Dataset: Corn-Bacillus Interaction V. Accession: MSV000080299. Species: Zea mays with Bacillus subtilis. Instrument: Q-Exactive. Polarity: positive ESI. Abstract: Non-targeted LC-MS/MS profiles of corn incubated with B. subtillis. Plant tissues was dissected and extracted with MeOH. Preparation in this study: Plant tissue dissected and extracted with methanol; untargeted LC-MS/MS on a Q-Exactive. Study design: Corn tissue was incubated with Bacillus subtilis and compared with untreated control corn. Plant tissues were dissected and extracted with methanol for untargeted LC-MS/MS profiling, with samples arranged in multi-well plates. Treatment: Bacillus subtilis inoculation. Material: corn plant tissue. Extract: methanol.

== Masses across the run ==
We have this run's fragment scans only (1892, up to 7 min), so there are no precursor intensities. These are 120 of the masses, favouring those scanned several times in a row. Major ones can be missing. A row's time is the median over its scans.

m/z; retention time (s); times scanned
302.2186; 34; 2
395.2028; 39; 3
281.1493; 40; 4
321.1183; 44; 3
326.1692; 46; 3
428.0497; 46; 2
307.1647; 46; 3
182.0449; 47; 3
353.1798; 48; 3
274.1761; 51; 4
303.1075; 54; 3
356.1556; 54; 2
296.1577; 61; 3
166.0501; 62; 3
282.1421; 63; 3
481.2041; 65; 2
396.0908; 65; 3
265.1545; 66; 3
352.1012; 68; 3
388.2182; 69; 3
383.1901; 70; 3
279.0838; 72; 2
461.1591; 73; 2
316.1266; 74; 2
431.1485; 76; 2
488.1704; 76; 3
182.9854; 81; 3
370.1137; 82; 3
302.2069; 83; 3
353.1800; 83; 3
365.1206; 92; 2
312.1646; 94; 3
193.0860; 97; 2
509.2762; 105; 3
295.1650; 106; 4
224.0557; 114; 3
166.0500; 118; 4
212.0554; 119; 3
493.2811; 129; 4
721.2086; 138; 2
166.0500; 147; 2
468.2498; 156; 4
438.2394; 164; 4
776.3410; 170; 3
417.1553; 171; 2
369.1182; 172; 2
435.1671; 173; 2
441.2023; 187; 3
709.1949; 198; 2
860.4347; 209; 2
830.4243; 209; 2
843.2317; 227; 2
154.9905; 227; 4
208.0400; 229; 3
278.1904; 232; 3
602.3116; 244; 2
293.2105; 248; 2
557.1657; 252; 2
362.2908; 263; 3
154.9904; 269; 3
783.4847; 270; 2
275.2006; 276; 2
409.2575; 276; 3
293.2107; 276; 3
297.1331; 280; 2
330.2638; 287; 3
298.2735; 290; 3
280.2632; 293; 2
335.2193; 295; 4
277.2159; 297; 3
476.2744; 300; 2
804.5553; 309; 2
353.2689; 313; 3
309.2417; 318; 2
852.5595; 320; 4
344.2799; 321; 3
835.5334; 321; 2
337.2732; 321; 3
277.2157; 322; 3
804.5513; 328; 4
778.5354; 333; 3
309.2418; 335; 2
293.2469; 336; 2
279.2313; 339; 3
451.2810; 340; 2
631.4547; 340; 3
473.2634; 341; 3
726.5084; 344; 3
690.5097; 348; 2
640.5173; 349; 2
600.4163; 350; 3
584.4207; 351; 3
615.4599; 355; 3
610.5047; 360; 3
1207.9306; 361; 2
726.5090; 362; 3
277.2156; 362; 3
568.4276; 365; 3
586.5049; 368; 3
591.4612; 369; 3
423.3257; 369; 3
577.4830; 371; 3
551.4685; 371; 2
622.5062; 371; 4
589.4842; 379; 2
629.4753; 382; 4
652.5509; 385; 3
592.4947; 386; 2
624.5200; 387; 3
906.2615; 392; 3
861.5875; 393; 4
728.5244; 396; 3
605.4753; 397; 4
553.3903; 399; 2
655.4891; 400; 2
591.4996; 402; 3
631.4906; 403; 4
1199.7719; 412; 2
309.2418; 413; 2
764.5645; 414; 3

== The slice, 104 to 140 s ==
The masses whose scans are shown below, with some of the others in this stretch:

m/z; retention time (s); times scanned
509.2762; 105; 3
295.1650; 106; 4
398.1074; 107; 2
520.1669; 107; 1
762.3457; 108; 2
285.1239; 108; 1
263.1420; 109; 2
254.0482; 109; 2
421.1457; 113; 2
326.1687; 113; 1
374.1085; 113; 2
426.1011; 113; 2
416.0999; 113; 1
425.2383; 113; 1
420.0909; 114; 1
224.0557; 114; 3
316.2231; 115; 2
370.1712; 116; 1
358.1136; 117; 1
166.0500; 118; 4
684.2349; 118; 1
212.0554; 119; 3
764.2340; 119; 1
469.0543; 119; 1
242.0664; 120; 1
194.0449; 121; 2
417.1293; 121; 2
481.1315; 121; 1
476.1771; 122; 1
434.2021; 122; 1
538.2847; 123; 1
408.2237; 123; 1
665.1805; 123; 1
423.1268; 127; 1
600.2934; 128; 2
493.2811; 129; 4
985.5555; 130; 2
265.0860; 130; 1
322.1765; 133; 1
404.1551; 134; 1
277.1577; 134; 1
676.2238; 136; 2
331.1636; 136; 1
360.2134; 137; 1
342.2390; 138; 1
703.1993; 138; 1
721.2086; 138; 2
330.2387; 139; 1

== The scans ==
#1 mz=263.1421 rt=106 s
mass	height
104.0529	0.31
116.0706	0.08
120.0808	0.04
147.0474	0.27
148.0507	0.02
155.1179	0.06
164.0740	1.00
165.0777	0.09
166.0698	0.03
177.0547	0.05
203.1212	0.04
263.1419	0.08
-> Ion C11H23N2O3S+, likely [M+H]+ of C11H22N2O3S; structure open. Likely class: Carboxylic acids and derivatives.
Possible structures for C11H22N2O3S [M+H]+ (probability):
  19% COC(=O)C(CCSC)NC(=O)C(N)C(C)C (in silico)
  81% something else
Fragment ions:
  104.0529 C4H10NS+
  116.0706 C5H10NO2+
  120.0808 C8H10N+
  147.0474 C6H11O2S+
  155.1179 C8H15N2O+
  164.0740 C6H14NO2S+
  263.1419 C11H23N2O3S+ (precursor)

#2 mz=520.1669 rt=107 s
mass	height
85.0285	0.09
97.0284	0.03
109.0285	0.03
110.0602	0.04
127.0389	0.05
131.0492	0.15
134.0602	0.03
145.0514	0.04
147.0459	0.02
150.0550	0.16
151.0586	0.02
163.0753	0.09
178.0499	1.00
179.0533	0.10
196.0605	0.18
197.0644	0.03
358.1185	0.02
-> The ion is C21H30NO14+.
Fragment ions:
  85.0285 C4H5O2+
  110.0602 C6H8NO+
  127.0389 C6H7O3+
  131.0492 C9H7O+
  150.0550 C8H8NO2+
  163.0753 C10H11O2+
  178.0499 C9H8NO3+
  196.0605 C9H10NO4+

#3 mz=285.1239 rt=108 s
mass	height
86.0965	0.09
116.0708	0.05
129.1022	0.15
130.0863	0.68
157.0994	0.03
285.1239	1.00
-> Elutes with scan 1, and the two masses fit one molecule, C11H22N2O3S, as [M+H]+ there and [M+Na]+ here. The ion is then C11H22N2NaO3S+.
Fragment ions:
  86.0965 C5H12N+
  116.0708 C5H10NO2+
  129.1022 C6H13N2O+
  130.0863 C6H12NO2+
  285.1239 C11H22N2NaO3S+ (precursor)

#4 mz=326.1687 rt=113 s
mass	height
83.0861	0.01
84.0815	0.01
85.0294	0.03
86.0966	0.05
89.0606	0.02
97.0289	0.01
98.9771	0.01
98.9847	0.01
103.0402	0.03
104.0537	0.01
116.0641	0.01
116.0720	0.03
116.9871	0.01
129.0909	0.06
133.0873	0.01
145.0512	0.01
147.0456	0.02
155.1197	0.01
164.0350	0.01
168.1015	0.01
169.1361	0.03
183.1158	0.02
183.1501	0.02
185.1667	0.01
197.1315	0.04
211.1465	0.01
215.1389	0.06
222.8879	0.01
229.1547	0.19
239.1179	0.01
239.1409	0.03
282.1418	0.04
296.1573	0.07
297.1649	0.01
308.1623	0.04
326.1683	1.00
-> Ion C13H25N3NaO5+, likely [M+Na]+ of C13H25N3O5; structure open. Likely class: Polypeptides. This ion alone may not settle the call.
Fragment ions:
  84.0815 C5H10N+
  86.0966 C5H12N+
  89.0606 C4H9O2+
  129.0909 C7H13O2+
  164.0350 C8H6NO3+
  168.1015 C9H14NO2+
  183.1501 C10H19N2O+
  215.1389 C10H19N2O3+
  229.1547 C11H21N2O3+
  282.1418 C11H21N3NaO4+
  296.1573 C12H23N3NaO4+
  326.1683 C13H25N3NaO5+ (precursor)

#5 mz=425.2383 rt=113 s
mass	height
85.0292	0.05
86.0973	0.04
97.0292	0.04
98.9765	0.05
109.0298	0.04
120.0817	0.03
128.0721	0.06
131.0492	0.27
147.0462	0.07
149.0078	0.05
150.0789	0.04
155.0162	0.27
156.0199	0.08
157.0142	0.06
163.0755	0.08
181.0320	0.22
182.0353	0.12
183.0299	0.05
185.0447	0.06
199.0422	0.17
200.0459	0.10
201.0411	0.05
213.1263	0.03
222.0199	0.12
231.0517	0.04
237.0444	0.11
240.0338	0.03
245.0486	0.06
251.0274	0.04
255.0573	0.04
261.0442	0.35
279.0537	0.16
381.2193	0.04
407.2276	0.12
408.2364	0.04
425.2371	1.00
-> Neutral losses: H2O to 407.2276. Low-mass fragments fit 120.0817 C8H10N+, 97.0292 C5H5O2+, 86.0973 C5H12N+, 85.0292 C4H5O2+. No confident formula. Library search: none.

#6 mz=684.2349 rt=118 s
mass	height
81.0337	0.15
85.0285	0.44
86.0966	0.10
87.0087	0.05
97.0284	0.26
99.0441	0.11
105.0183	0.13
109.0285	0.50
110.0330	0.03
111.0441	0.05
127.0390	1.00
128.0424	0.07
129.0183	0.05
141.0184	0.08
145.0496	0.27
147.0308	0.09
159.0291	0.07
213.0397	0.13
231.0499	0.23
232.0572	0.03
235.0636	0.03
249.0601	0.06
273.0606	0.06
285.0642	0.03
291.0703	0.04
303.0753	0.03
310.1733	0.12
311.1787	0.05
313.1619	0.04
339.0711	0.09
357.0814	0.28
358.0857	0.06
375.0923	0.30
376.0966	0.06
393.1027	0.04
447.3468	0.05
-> Ion C27H42NO19+, likely [M+NH4]+ of C27H38O19; structure open.
Fragment ions:
  81.0337 C5H5O+
  85.0285 C4H5O2+
  87.0087 C3H3O3+
  97.0284 C5H5O2+
  99.0441 C5H7O2+
  105.0183 C3H5O4+
  109.0285 C6H5O2+
  111.0441 C6H7O2+
  127.0390 C6H7O3+
  129.0183 C5H5O4+
  141.0184 C6H5O4+
  145.0496 C6H9O4+
  159.0291 C6H7O5+
  213.0397 C9H9O6+
  231.0499 C9H11O7+
  249.0601 C9H13O8+
  273.0606 C11H13O8+
  291.0703 C11H15O9+
  310.1733 C24H22+•
  339.0711 C15H15O9+
  357.0814 C15H17O10+
  375.0923 C15H19O11+

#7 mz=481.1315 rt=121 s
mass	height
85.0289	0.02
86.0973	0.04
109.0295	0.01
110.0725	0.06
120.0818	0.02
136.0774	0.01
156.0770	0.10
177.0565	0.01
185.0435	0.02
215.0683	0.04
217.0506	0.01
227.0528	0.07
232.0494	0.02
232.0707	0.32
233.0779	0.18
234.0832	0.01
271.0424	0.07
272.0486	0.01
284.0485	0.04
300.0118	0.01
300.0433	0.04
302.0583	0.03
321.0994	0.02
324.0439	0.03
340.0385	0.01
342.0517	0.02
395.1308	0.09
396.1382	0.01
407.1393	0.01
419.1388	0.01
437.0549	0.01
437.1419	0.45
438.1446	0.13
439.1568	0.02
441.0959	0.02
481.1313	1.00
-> Ion C20H26NaO12+, likely [M+Na]+ of C20H26O12; structure open. Likely class: Organooxygen compounds.
Possible structures for C20H26O12 [M+Na]+ (probability):
  19% COc1cc(C=CCO)cc(OC)c1OC1OC(COC(=O)CC(=O)O)C(O)C(O)C1O (in silico)
  81% something else
Fragment ions:
  185.0435 C8H9O5+
  215.0683 C11H12NaO3+
  227.0528 C8H12NaO6+
  232.0707 C11H13NaO4+•
  233.0779 C11H14NaO4+
  271.0424 C9H12NaO8+
  395.1308 C17H24NaO9+
  437.1419 C19H26NaO10+
  481.1313 C20H26NaO12+ (precursor)

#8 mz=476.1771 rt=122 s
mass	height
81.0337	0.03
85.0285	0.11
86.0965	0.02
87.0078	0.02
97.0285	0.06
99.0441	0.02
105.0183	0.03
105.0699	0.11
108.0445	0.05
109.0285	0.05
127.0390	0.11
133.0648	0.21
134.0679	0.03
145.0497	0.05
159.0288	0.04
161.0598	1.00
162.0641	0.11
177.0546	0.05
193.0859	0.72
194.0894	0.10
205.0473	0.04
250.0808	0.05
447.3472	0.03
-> Comes out with scan 7, and the two masses fit one molecule, C20H26O12, as [M+Na]+ there and [M+NH4]+ here. That would make the ion C20H30NO12+.
Possible structures for C20H26O12 [M+NH4]+ (probability):
  20% COc1cc(C=CCO)cc(OC)c1OC1OC(COC(=O)CC(=O)O)C(O)C(O)C1O (in silico)
  80% something else
Fragment ions:
  85.0285 C4H5O2+
  97.0285 C5H5O2+
  105.0699 C8H9+
  109.0285 C6H5O2+
  127.0390 C6H7O3+
  133.0648 C9H9O+
  145.0497 C6H9O4+
  161.0598 C10H9O2+
  177.0546 C10H9O3+
  193.0859 C11H13O3+

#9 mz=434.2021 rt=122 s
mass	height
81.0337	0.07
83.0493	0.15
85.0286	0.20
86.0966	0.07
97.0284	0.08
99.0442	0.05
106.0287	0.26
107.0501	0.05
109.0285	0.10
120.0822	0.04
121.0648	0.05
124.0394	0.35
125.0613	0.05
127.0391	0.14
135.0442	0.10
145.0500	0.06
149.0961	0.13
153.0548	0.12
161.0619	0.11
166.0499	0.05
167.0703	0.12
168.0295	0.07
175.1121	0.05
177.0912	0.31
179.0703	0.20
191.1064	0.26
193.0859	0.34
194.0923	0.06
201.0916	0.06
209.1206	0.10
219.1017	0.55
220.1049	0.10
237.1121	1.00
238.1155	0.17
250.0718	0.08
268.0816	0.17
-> The ion is C19H32NO10+.
Fragment ions:
  81.0337 C5H5O+
  83.0493 C5H7O+
  85.0286 C4H5O2+
  97.0284 C5H5O2+
  99.0442 C5H7O2+
  107.0501 C7H7O+
  109.0285 C6H5O2+
  121.0648 C8H9O+
  127.0391 C6H7O3+
  135.0442 C8H7O2+
  145.0500 C6H9O4+
  149.0961 C10H13O+
  153.0548 C8H9O3+
  166.0499 C8H8NO3+
  167.0703 C9H11O3+
  168.0295 C7H6NO4+
  175.1121 C12H15O+
  177.0912 C11H13O2+
  179.0703 C10H11O3+
  191.1064 C12H15O2+
  193.0859 C11H13O3+
  201.0916 C13H13O2+
  209.1206 C15H15N+•
  219.1017 C13H15O3+
  237.1121 C13H17O4+

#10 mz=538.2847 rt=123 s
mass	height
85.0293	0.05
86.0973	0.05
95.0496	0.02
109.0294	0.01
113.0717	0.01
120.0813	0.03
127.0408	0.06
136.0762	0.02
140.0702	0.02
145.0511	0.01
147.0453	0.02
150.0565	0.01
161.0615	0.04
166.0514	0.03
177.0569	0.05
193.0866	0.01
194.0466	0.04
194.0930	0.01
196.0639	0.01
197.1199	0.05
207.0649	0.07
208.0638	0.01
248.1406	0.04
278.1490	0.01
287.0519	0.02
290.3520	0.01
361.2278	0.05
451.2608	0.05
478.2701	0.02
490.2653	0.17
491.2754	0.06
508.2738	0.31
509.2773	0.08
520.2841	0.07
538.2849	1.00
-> Tentative composition C24H44NO12+. This spectrum alone may not be enough to confirm it.
Fragment ions:
  85.0293 C4H5O2+
  95.0496 C6H7O+
  177.0569 C13H7N+•
  197.1199 C14H15N+•
  207.0649 C11H11O4+
  248.1406 C15H20O3+•
  490.2653 C23H40NO10+
  491.2754 C23H41NO10+•
  508.2738 C23H42NO11+
  538.2849 C24H44NO12+ (precursor)

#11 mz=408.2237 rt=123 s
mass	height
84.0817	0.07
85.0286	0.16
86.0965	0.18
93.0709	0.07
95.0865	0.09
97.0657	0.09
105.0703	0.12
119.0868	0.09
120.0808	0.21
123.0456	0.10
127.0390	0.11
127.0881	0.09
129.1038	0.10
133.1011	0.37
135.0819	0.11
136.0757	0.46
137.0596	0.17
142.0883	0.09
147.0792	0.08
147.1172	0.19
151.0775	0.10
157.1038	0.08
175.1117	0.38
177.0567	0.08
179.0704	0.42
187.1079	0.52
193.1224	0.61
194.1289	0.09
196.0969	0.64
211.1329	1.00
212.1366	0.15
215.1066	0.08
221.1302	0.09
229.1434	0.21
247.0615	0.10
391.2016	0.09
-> Tentative composition C18H34NO9+.
Fragment ions:
  85.0286 C4H5O2+
  95.0865 C7H11+
  97.0657 C6H9O+
  105.0703 C8H9+
  127.0390 C6H7O3+
  133.1011 C10H13+
  137.0596 C8H9O2+
  147.1172 C11H15+
  175.1117 C12H15O+
  179.0704 C10H11O3+
  193.1224 C12H17O2+
  196.0969 C10H14NO3+
  211.1329 C12H19O3+
  215.1066 C14H15O2+
  229.1434 C12H21O4+

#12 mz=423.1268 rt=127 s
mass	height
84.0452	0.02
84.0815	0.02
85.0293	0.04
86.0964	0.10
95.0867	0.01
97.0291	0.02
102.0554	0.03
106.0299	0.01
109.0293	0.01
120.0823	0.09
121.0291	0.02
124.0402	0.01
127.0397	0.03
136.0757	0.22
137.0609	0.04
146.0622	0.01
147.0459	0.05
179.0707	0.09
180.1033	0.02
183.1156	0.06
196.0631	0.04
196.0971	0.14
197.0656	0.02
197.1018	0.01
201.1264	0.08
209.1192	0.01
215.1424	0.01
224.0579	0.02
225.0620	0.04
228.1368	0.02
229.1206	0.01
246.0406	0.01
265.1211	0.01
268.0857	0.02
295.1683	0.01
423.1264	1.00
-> Low-mass fragments fit 127.0397 C6H7O3+, 109.0293 C6H5O2+, 102.0554 C4H8NO2+, 97.0291 C5H5O2+, 86.0964 C5H12N+, 85.0293 C4H5O2+, 84.0815 C5H10N+, 84.0452 C4H6NO+. Commonly read as 86.0964 (leucine or isoleucine immonium), though other structures fit. No confident formula. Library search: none.

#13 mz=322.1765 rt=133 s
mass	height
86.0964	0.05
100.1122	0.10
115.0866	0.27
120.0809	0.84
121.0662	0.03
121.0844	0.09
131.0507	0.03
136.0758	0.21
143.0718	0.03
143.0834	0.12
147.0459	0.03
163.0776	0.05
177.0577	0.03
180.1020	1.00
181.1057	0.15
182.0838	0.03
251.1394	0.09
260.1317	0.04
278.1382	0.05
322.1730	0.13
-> Ion C16H24N3O4+, likely [M+H]+ of C16H23N3O4; structure open.
Possible structures for C16H23N3O4 [M+H]+ (probability):
  21% COC(=O)C(Cc1ccccc1)NC(=O)C(C)NC(=O)C(C)N (in silico)
  79% something else
Fragment ions:
  86.0964 C5H12N+
  100.1122 C6H14N+
  115.0866 C5H11N2O+
  120.0809 C8H10N+
  136.0758 C8H10NO+
  180.1020 C10H14NO2+
  251.1394 C13H19N2O3+
  278.1382 C15H20NO4+
  322.1730 C16H24N3O4+ (precursor)

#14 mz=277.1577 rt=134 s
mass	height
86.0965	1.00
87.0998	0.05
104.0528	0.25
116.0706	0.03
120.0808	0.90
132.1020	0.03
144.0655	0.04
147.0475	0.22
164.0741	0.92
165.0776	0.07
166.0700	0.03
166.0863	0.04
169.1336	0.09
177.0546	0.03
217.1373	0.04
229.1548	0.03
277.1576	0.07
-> Ion C12H25N2O3S+, likely [M+H]+ of C12H24N2O3S; structure open. Likely class: Carboxylic acids and derivatives.
Possible structures for C12H24N2O3S [M+H]+ (probability):
  12% COC(=O)C(CCSC)NC(=O)C(N)CC(C)C (in silico)
  88% something else
Fragment ions:
  86.0965 C5H12N+
  104.0528 C4H10NS+
  120.0808 C8H10N+
  147.0475 C6H11O2S+
  164.0741 C6H14NO2S+
  169.1336 C9H17N2O+
  277.1576 C12H25N2O3S+ (precursor)

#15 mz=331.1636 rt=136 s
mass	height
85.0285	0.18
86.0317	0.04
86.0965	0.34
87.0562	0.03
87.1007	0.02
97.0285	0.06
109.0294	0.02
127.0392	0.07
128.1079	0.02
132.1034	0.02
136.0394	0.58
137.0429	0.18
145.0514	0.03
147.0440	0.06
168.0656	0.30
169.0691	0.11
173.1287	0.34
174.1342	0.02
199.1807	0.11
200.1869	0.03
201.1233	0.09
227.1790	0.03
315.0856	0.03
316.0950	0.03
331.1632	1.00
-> Ion C16H24N2NaO4+, likely [M+Na]+ of C16H24N2O4; structure open. Likely class: Carboxylic acids and derivatives. This ion alone may not settle the call.
Fragment ions:
  85.0285 C4H5O2+
  86.0965 C5H12N+
  87.0562 C3H7N2O+
  97.0285 C5H5O2+
  127.0392 C6H7O3+
  136.0394 C7H6NO2+
  147.0440 C9H7O2+
  168.0656 C8H10NO3+
  173.1287 C8H17N2O2+
  201.1233 C9H17N2O3+
  331.1632 C16H24N2NaO4+ (precursor)

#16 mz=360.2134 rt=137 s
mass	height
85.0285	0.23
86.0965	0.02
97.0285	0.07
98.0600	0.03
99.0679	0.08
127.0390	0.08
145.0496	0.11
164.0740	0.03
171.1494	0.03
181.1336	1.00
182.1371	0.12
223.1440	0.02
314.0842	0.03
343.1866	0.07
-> Tentative composition C16H30N3O6+.
Fragment ions:
  85.0285 C4H5O2+
  97.0285 C5H5O2+
  127.0390 C6H7O3+
  145.0496 C6H9O4+
  181.1336 C10H17N2O+
  343.1866 C16H27N2O6+

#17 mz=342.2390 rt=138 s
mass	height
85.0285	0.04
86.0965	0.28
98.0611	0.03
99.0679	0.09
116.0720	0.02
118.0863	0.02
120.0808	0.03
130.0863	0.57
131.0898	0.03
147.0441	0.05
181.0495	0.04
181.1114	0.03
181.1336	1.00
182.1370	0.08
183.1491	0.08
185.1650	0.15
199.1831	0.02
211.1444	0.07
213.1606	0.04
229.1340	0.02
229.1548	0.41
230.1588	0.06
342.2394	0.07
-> Ion C17H32N3O4+, likely [M+H]+ of C17H31N3O4; structure open. Likely class: Carboxylic acids and derivatives.
Fragment ions:
  86.0965 C5H12N+
  130.0863 C6H12NO2+
  147.0441 C9H7O2+
  181.0495 C9H9O4+
  181.1336 C10H17N2O+
  183.1491 C10H19N2O+
  185.1650 C10H21N2O+
  211.1444 C11H19N2O2+
  229.1548 C11H21N2O3+
  342.2394 C17H32N3O4+ (precursor)

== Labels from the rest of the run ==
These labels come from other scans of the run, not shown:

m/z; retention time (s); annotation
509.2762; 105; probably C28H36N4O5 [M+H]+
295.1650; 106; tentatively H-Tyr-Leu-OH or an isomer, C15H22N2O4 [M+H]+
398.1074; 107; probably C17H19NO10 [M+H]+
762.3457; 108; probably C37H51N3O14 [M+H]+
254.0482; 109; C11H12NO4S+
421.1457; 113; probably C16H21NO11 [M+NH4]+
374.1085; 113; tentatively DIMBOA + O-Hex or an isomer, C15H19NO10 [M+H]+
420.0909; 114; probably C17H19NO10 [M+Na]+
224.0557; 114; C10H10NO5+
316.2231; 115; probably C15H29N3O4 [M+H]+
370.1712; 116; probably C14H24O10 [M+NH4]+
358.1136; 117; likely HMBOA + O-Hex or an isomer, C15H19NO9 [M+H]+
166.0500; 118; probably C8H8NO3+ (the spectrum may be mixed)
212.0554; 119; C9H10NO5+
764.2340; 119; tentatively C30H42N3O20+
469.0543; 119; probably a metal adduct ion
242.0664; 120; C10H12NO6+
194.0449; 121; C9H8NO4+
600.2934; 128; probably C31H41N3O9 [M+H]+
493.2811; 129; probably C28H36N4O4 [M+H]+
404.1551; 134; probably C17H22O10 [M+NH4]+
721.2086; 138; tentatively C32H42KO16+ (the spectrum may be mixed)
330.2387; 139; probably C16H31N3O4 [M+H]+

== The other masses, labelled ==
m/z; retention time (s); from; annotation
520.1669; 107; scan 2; C21H30NO14+
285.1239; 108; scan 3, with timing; probably [M+Na]+ of the molecule that gives 263.1420 (C11H22N2O3S)
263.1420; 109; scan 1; probably C11H22N2O3S [M+H]+
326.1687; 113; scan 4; probably C13H25N3O5 [M+Na]+
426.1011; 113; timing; probably [M+Na]+ of the molecule that gives 421.1457 (C16H21NO11)
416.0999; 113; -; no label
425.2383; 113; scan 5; no label
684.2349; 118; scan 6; probably C27H38O19 [M+NH4]+
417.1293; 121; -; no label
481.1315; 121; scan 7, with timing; probably [M+Na]+ of the molecule that gives 476.1771 (C20H26O12)
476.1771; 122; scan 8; probably C20H26O12 [M+NH4]+
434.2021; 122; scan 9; C19H32NO10+
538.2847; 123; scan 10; tentatively C24H44NO12+
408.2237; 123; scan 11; tentatively C18H34NO9+
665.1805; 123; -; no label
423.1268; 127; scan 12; no label
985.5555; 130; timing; probably [2M+H]+ of the molecule that gives 493.2811 (C28H36N4O4)
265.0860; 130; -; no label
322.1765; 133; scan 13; probably C16H23N3O4 [M+H]+
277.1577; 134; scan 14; probably C12H24N2O3S [M+H]+
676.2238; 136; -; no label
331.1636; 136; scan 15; probably C16H24N2O4 [M+Na]+
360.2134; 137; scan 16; tentatively C16H30N3O6+
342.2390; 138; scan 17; probably C17H31N3O4 [M+H]+
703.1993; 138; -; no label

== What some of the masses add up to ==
- At 109 s, 2 masses probably come from one molecule, C11H22N2O3S: 263.1420 [M+H]+ and 285.1239 [M+Na]+.
- At 113 s, 2 masses probably come from one molecule, C16H21NO11: 421.1457 [M+NH4]+ and 426.1011 [M+Na]+.
- At 122 s, 2 masses probably come from one molecule, C20H26O12: 476.1771 [M+NH4]+ and 481.1315 [M+Na]+.
- At 129 s, 2 masses probably come from one molecule, C28H36N4O4: 493.2811 [M+H]+ and 985.5555 [2M+H]+.